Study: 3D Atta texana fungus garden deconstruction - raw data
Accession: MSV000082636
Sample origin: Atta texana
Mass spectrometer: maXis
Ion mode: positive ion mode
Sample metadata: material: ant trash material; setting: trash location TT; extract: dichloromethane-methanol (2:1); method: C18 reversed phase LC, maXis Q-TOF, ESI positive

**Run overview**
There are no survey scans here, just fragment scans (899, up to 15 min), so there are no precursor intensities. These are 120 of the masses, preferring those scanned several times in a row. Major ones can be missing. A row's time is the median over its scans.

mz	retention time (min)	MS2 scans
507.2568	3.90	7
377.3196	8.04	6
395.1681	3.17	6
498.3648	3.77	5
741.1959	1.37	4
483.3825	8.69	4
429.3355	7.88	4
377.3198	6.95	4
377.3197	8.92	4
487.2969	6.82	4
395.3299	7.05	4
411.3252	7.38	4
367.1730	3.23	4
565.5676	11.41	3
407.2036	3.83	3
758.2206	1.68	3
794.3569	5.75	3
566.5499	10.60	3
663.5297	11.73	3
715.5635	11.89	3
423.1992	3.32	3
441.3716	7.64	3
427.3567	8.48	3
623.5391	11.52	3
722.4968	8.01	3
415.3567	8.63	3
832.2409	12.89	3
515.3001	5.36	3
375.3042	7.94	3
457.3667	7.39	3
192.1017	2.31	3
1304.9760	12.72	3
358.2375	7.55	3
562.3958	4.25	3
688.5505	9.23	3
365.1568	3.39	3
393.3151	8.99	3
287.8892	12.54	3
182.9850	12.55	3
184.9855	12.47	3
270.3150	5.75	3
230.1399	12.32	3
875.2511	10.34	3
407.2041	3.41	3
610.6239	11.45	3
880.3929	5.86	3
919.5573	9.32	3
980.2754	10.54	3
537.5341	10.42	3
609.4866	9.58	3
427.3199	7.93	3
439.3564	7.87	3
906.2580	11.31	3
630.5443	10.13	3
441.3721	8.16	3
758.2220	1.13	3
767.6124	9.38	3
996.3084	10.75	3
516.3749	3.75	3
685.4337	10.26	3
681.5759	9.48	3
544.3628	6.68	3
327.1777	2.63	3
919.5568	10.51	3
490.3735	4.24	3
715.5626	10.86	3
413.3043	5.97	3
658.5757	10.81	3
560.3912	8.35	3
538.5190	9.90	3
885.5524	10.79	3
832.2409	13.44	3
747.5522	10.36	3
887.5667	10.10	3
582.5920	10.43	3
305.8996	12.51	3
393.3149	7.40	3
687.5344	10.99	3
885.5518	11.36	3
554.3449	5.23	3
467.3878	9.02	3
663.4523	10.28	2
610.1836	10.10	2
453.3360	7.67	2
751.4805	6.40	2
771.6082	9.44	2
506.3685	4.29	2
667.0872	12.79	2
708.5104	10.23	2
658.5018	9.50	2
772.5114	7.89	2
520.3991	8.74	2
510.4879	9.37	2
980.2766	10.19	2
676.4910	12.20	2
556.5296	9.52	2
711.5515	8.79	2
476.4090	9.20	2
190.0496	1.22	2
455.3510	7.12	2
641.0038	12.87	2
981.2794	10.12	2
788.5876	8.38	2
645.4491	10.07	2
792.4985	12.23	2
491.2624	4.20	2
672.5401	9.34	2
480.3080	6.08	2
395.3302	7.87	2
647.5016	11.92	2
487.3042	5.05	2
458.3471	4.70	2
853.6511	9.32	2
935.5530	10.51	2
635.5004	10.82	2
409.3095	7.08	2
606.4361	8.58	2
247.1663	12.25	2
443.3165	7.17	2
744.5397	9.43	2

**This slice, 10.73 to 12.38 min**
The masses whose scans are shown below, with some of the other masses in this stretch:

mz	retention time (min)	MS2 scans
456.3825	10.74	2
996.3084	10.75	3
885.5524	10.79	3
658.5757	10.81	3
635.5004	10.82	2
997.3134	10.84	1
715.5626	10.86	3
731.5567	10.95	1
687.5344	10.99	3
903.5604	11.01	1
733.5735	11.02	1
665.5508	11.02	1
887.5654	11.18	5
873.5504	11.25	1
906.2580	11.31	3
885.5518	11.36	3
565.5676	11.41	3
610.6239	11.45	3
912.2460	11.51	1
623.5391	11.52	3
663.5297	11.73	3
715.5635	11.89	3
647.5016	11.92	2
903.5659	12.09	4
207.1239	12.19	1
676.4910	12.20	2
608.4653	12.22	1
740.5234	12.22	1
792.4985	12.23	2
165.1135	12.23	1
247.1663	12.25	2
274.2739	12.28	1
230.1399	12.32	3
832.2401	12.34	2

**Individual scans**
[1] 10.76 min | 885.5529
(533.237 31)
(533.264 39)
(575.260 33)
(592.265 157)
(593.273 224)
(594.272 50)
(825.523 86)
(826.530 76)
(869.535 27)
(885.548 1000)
Tentative composition C55H73N4O6+. A better scan would help confirm this.
Possible structures for C55H72N4O6 [M+H]+ (probability):
CC=C1c2cc3[nH]c4c(c5nc(cc6[nH]c(cc(n2)C1C)c(C(C)=O)c6C)C(C)C5CCC(=O)OCC=C(C)CCCC(C)CCCC(C)CCC=C(C)C)C(C(=O)OC)=C(O)c4c3C, p=10%
CC=C1c2cc3[nH]c4c(c3C)C(=O)C(C(=O)OC)=c4c3nc(cc4[nH]c(cc(n2)C1C)c(=C(C)O)c4C)C(C)C3CCC(=O)OCC=C(C)CCCC(C)CCCC(C)CCC=C(C)C, p=10%
CCC1c2cc3[nH]c4c(c3C)C(=O)C(C(=O)OC)=c4c3nc(cc4[nH]c(cc(n2)C1C)c(=C(C)O)c4C)C(C)C3CCC(=O)OCC=C(C)CCCC(C)CCC=C(C)CCC=C(C)C, p=7%
Pheophytin-b, C=Cc1c(C)c2cc3nc(c4c5[nH]c(cc6nc(cc1[nH]2)C(C=O)=C6CC)c(C)c5C(=O)C4C(=O)OC)C(CCC(=O)OCC=C(C)CCCC(C)CCCC(C)CCCC(C)C)C3C, p=4%
none of these, p=69%
Peak formulas, by exact mass:
885.548: C55H73N4O6+ (precursor)
869.535: C55H71N3O6+•
826.530: C54H70N2O5+•
825.523: C54H69N2O5+
593.273: C35H37N4O5+
592.265: C35H36N4O5+•
533.264: C31H37N2O6+
533.237: C29H33N4O6+

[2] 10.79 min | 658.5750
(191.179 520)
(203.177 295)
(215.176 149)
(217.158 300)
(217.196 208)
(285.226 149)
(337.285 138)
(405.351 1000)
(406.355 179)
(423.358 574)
Tentative composition C42H76NO4+. A better scan would help confirm this. Much of the strong signal is not assigned to this ion.

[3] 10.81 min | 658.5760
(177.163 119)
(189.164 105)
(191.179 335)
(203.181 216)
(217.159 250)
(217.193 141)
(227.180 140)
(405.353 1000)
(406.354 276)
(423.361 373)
Tentative composition C42H76NO4+. A better scan would help confirm this. Much of the strong signal is not assigned to this ion.

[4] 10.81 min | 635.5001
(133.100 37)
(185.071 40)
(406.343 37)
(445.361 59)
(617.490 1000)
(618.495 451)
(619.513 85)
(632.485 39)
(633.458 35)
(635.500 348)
Tentative composition C40H68NaO4+.
Peak formulas, by exact mass:
635.500: C40H68NaO4+ (precursor)
617.490: C40H66NaO3+

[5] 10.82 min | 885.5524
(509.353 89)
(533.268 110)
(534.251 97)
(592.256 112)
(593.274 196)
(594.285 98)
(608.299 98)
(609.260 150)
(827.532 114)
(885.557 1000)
Tentative composition C55H73N4O6+.
Possible structures for C55H72N4O6 [M+H]+ (probability):
C=CC1=C(C)C2=NC1=CC1=NC(=C(CC)C1=CO)C=c1[nH]c3c(c1C)C(=O)C(C(=O)OC)C=3C1=NC(=C2)C(C)C1CCC(=O)OCC=C(C)CCCC(C)CCCC(C)CCCC(C)C, p=12%
C=CC1=C(C)C2=NC1=CC1=NC(=C(CC)C1=CO)C=C1N=C3C(=C1C)C(=O)C(C(=O)OC)C3=C1NC(=C2)C(C)C1CCC(=O)OCC=C(C)CCCC(C)CCCC(C)CCCC(C)C, p=4%
none of these, p=84%
Peak formulas, by exact mass:
885.557: C55H73N4O6+ (precursor)
827.532: C54H71N2O5+
608.299: C38H42NO6+
594.285: C37H40NO6+
593.274: C35H37N4O5+
592.256: C36H36N2O6+•
534.251: C34H34N2O4+•
533.268: C36H37O4+
509.353: C35H45N2O+

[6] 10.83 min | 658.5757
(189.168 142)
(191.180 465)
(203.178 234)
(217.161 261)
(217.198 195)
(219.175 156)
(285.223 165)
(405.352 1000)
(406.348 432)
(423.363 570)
Tentative composition C42H76NO4+. A better scan would help confirm this. Much of the strong signal is not assigned to this ion.

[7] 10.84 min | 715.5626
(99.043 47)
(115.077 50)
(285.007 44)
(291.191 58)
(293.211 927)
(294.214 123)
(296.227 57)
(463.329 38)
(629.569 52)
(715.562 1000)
Tentative composition C46H76NaO4+. A better scan would help confirm this.
Peak formulas, by exact mass:
715.562: C46H76NaO4+ (precursor)
293.211: C18H29O3+

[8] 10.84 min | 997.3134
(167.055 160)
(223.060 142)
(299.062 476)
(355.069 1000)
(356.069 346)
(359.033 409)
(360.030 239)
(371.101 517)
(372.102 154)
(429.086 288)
Reads as siloxane background ion.

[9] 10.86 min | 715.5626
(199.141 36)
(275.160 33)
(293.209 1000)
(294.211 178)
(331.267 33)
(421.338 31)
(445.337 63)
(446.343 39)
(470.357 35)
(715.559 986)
Tentative composition C46H76NaO4+. A better scan would help confirm this.
Peak formulas, by exact mass:
715.559: C46H76NaO4+ (precursor)
293.209: C16H30NaO3+

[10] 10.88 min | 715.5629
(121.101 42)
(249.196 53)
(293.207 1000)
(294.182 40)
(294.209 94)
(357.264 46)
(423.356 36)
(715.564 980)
Tentative composition C46H76NaO4+. A better scan would help confirm this.
Peak formulas, by exact mass:
715.564: C46H76NaO4+ (precursor)
293.207: C16H30NaO3+
121.101: C9H13+

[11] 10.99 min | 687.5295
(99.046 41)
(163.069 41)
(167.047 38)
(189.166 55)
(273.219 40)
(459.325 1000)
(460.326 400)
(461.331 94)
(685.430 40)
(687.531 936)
Tentative composition C44H72NaO4+. Another ion of the same compound would help confirm this.
Peak formulas, by exact mass:
687.531: C44H72NaO4+ (precursor)
459.325: C30H44NaO2+

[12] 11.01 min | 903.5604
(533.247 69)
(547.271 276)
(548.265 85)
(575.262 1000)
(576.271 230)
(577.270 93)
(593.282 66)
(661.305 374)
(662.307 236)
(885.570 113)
Tentative composition C55H75N4O7+. A better scan would help confirm this.
Peak formulas, by exact mass:
662.307: C41H44NO7+
661.305: C41H43NO7+•
577.270: C36H37N2O5+
576.271: C32H38N3O7+
548.265: C32H38NO7+

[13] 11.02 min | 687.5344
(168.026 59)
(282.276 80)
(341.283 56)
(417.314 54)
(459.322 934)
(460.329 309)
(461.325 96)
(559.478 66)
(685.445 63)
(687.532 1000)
Tentative composition C44H72NaO4+. Another ion of the same compound would help confirm this.
Peak formulas, by exact mass:
687.532: C44H72NaO4+ (precursor)
460.329: C30H45NaO2+•
459.322: C30H44NaO2+

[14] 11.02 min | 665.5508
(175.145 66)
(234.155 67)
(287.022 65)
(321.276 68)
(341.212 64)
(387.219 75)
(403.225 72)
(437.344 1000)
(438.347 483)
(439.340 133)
Composition C44H73O4+; not identified further. A better scan would help confirm this.

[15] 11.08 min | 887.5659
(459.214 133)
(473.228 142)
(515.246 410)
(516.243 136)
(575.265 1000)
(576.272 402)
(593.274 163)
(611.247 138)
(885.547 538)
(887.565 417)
Tentative composition C55H75N4O6+. Class: Tetrapyrroles and derivatives. A better scan would help confirm this.
Peak formulas, by exact mass:
887.565: C55H75N4O6+ (precursor)
593.274: C35H37N4O5+
576.272: C37H38NO5+
575.265: C35H35N4O4+
515.246: C33H31N4O2+
473.228: C37H29+

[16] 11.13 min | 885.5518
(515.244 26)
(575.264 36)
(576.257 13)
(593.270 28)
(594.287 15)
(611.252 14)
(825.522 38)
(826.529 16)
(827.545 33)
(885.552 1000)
Tentative composition C55H73N4O6+. Class: Tetrapyrroles and derivatives.
Peak formulas, by exact mass:
885.552: C55H73N4O6+ (precursor)
827.545: C53H71N4O4+
826.529: C54H70N2O5+•
825.522: C54H69N2O5+
575.264: C35H35N4O4+

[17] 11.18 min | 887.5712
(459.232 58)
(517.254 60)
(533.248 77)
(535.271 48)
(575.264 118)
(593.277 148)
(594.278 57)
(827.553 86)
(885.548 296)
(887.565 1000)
Tentative composition C55H75N4O6+. A better scan would help confirm this.

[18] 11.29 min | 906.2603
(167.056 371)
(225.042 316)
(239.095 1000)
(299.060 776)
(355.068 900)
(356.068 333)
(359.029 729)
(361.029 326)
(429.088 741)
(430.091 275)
Reads as siloxane background ion.

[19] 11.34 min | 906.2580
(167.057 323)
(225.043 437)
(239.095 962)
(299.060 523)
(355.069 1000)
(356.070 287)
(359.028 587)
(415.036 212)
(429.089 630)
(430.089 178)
Reads as siloxane background ion.

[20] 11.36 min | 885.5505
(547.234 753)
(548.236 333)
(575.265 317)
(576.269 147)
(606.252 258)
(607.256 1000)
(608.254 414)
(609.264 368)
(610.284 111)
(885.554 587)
Likely formula C55H72N4O6 ([M+H]+, ion C55H73N4O6+). Class: Tetrapyrroles and derivatives.
Peak formulas, by exact mass:
885.554: C55H73N4O6+ (precursor)
610.284: C40H38N2O4+•
607.256: C35H35N4O6+
575.265: C35H35N4O4+
547.234: C33H31N4O4+

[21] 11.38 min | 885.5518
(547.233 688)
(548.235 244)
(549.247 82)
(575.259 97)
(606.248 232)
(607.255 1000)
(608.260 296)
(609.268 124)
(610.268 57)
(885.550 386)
Likely formula C55H72N4O6 ([M+H]+, ion C55H73N4O6+). Class: Tetrapyrroles and derivatives.
Peak formulas, by exact mass:
885.550: C55H73N4O6+ (precursor)
609.268: C35H37N4O6+
607.255: C35H35N4O6+
606.248: C35H34N4O6+•
549.247: C33H33N4O4+
547.233: C33H31N4O4+

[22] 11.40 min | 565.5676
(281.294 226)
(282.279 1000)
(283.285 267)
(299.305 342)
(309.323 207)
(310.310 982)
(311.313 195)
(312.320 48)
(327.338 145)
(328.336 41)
Likely N-[2-(hexadecanoylamino)ethyl]octadecanamide, CCCCCCCCCCCCCCCCCC(=O)NCCNC(=O)CCCCCCCCCCCCCCC or a close isomer (C36H72N2O2, [M+H]+). Class: Fatty Acyls.
Peak formulas, by exact mass:
327.338: C20H43N2O+
310.310: C20H40NO+
299.305: C18H39N2O+
282.279: C18H36NO+
281.294: C18H37N2+

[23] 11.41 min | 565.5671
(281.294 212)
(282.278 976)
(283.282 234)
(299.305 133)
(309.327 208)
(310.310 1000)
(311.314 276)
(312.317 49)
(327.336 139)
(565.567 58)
Likely N-[2-(hexadecanoylamino)ethyl]octadecanamide, CCCCCCCCCCCCCCCCCC(=O)NCCNC(=O)CCCCCCCCCCCCCCC or a close isomer (C36H72N2O2, [M+H]+). Class: Fatty Acyls.
Peak formulas, by exact mass:
565.567: C36H73N2O2+ (precursor)
327.336: C20H43N2O+
310.310: C20H40NO+
309.327: C20H41N2+
299.305: C18H39N2O+
282.278: C18H36NO+
281.294: C18H37N2+

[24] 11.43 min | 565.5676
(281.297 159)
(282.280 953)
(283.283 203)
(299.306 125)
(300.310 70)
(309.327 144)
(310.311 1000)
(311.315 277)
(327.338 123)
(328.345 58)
Likely N-[2-(hexadecanoylamino)ethyl]octadecanamide, CCCCCCCCCCCCCCCCCC(=O)NCCNC(=O)CCCCCCCCCCCCCCC or a close isomer (C36H72N2O2, [M+H]+). Class: Fatty Acyls.
Peak formulas, by exact mass:
327.338: C20H43N2O+
310.311: C20H40NO+
309.327: C20H41N2+
299.306: C18H39N2O+
282.280: C18H36NO+

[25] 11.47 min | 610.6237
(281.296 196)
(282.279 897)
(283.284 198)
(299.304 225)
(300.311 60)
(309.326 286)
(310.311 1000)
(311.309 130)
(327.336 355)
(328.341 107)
Ranked ion formulas (unconfirmed): C38H80N3O2+, score 0.53. Top candidate: [M+H]+ of C38H79N3O2. Assuming C38H80N3O2+: fragments: 327.336 C20H43N2O+, 310.311 C20H40NO+, 309.326 C20H41N2+, 299.304 C18H39N2O+, 282.279 C18H36NO+, 281.296 C18H37N2+.

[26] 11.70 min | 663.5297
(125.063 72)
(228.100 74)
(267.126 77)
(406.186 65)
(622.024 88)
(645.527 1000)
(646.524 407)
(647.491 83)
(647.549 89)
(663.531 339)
Reads as inorganic or metal-containing ion. A better scan would help confirm this.

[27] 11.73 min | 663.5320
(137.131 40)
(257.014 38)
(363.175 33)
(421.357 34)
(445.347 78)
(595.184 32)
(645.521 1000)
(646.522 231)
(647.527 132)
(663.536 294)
Reads as inorganic or metal-containing ion.

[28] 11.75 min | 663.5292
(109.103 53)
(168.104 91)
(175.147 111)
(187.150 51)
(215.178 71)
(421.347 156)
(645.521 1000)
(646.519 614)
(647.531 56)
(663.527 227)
Reads as inorganic or metal-containing ion.

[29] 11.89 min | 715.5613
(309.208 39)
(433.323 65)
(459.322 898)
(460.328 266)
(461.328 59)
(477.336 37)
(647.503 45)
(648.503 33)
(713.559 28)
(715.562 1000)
Tentative composition C46H76NaO4+. Another ion of the same compound would help confirm this.
Peak formulas, by exact mass:
477.336: C32H45O3+
459.322: C30H44NaO2+

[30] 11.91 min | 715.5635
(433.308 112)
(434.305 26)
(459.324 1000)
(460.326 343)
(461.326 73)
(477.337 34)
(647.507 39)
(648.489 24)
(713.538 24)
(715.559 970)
Tentative composition C46H76NaO4+. Another ion of the same compound would help confirm this.
Peak formulas, by exact mass:
715.559: C46H76NaO4+ (precursor)
459.324: C30H44NaO2+

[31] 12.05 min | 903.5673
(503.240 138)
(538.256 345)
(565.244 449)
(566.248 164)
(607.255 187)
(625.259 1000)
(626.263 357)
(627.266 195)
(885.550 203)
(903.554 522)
Tentative composition C55H75N4O7+. A better scan would help confirm this.

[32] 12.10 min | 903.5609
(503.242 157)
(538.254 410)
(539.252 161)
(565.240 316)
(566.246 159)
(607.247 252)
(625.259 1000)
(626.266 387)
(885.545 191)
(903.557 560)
Tentative composition C55H75N4O7+. A better scan would help confirm this.

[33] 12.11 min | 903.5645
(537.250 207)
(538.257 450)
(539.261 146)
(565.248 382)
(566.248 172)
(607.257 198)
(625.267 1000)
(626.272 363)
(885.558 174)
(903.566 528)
Likely formula C55H74N4O7 ([M+H]+, ion C55H75N4O7+). Class: Tetrapyrroles and derivatives. A better scan would help confirm this.
Possible structures for C55H74N4O7 [M+H]+ (probability):
C=Cc1c(C)c2cc3nc(c4c5nc(cc6[nH]c(cc1[nH]2)c(C)c6CC)C(C)=C5C(=O)OC4(O)C(=O)OC)C(CCC(=O)OCC=C(C)CCCC(C)CCCC(C)CCCC(C)C)C3C, p=38%
none of these, p=62%
Peak formulas, by exact mass:
903.566: C55H75N4O7+ (precursor)
625.267: C35H37N4O7+
607.257: C35H35N4O6+
565.248: C35H35NO6+•
537.250: C32H33N4O4+

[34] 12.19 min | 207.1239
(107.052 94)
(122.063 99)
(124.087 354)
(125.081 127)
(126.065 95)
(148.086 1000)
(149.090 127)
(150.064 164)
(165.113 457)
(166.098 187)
Likely formula C10H14N4O ([M+H]+, ion C10H15N4O+). A better scan would help confirm this.
Peak formulas, by exact mass:
166.098: C8H12N3O+
165.113: C8H13N4+
148.086: C8H10N3+
125.081: C5H9N4+
124.087: C6H10N3+

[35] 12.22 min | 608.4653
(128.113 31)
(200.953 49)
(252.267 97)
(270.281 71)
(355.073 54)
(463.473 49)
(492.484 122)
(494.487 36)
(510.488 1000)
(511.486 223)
Tentative composition C32H67NO7P+.
Peak formulas, by exact mass:
510.488: C32H64NO3+

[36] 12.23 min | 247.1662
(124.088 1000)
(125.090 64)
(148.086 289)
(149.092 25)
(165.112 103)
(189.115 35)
Composition C12H19N6+; not identified further. A better scan would help confirm this.
Peak formulas, by exact mass:
148.086: C8H10N3+
124.088: C6H10N3+

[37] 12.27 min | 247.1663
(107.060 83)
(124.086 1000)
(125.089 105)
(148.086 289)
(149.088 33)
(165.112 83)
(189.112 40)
Tentative composition C12H19N6+.
Peak formulas, by exact mass:
148.086: C8H10N3+
124.086: C6H10N3+
107.060: C6H7N2+

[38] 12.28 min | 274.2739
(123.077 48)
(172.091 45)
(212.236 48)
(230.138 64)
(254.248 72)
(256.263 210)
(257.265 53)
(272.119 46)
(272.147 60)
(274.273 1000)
Composition C16H36NO2+; not identified further.

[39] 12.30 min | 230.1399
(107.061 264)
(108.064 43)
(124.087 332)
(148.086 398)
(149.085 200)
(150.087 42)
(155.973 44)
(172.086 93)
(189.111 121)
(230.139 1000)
Composition C12H16N5+; not identified further. Class: Diazines. A better scan would help confirm this.
Peak formulas, by exact mass:
230.139: C12H16N5+ (precursor)
172.086: C10H10N3+
148.086: C8H10N3+
124.087: C6H10N3+
107.061: C6H7N2+

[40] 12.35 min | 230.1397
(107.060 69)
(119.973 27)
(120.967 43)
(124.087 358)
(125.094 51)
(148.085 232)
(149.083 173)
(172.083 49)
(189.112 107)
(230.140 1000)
Composition C12H16N5+; not identified further. Class: Diazines. A better scan would help confirm this.
Peak formulas, by exact mass:
230.140: C12H16N5+ (precursor)
149.083: C7H9N4+
124.087: C6H10N3+
107.060: C6H7N2+

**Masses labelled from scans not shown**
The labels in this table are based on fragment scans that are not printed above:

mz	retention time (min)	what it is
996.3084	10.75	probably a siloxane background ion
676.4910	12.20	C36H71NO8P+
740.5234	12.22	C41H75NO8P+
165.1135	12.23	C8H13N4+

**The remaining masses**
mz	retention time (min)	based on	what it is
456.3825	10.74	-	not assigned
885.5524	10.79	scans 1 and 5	tentatively C55H73N4O6+
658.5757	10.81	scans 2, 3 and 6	tentatively C42H76NO4+ (the spectrum may be mixed)
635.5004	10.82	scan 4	tentatively C40H68NaO4+
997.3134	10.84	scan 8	probably a siloxane background ion
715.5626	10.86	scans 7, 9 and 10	tentatively C46H76NaO4+
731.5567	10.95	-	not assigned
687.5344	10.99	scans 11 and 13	tentatively C44H72NaO4+
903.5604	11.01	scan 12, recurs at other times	tentatively C55H75N4O7+ (perhaps background, or a peak's tail)
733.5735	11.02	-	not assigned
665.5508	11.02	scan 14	probably C44H73O4+
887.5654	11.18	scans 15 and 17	tentatively C55H75N4O6+
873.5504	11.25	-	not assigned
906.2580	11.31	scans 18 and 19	probably a siloxane background ion
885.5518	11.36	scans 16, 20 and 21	probably C55H72N4O6 [M+H]+
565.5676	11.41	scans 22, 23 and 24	likely N-[2-(hexadecanoylamino)ethyl]octadecanamide or an isomer, C36H72N2O2 [M+H]+, usually a lab contaminant
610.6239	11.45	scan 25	not assigned
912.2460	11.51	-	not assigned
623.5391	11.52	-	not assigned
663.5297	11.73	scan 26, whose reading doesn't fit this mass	not assigned
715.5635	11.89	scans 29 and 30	tentatively C46H76NaO4+
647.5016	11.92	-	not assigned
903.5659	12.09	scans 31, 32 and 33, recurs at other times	probably C55H74N4O7 [M+H]+ (perhaps background, or a peak's tail)
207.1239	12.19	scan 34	probably C10H14N4O [M+H]+
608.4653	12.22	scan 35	tentatively C32H67NO7P+
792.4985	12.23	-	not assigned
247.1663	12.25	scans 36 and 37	probably C12H19N6+
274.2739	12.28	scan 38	probably C16H36NO2+
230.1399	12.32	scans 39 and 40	probably C12H16N5+
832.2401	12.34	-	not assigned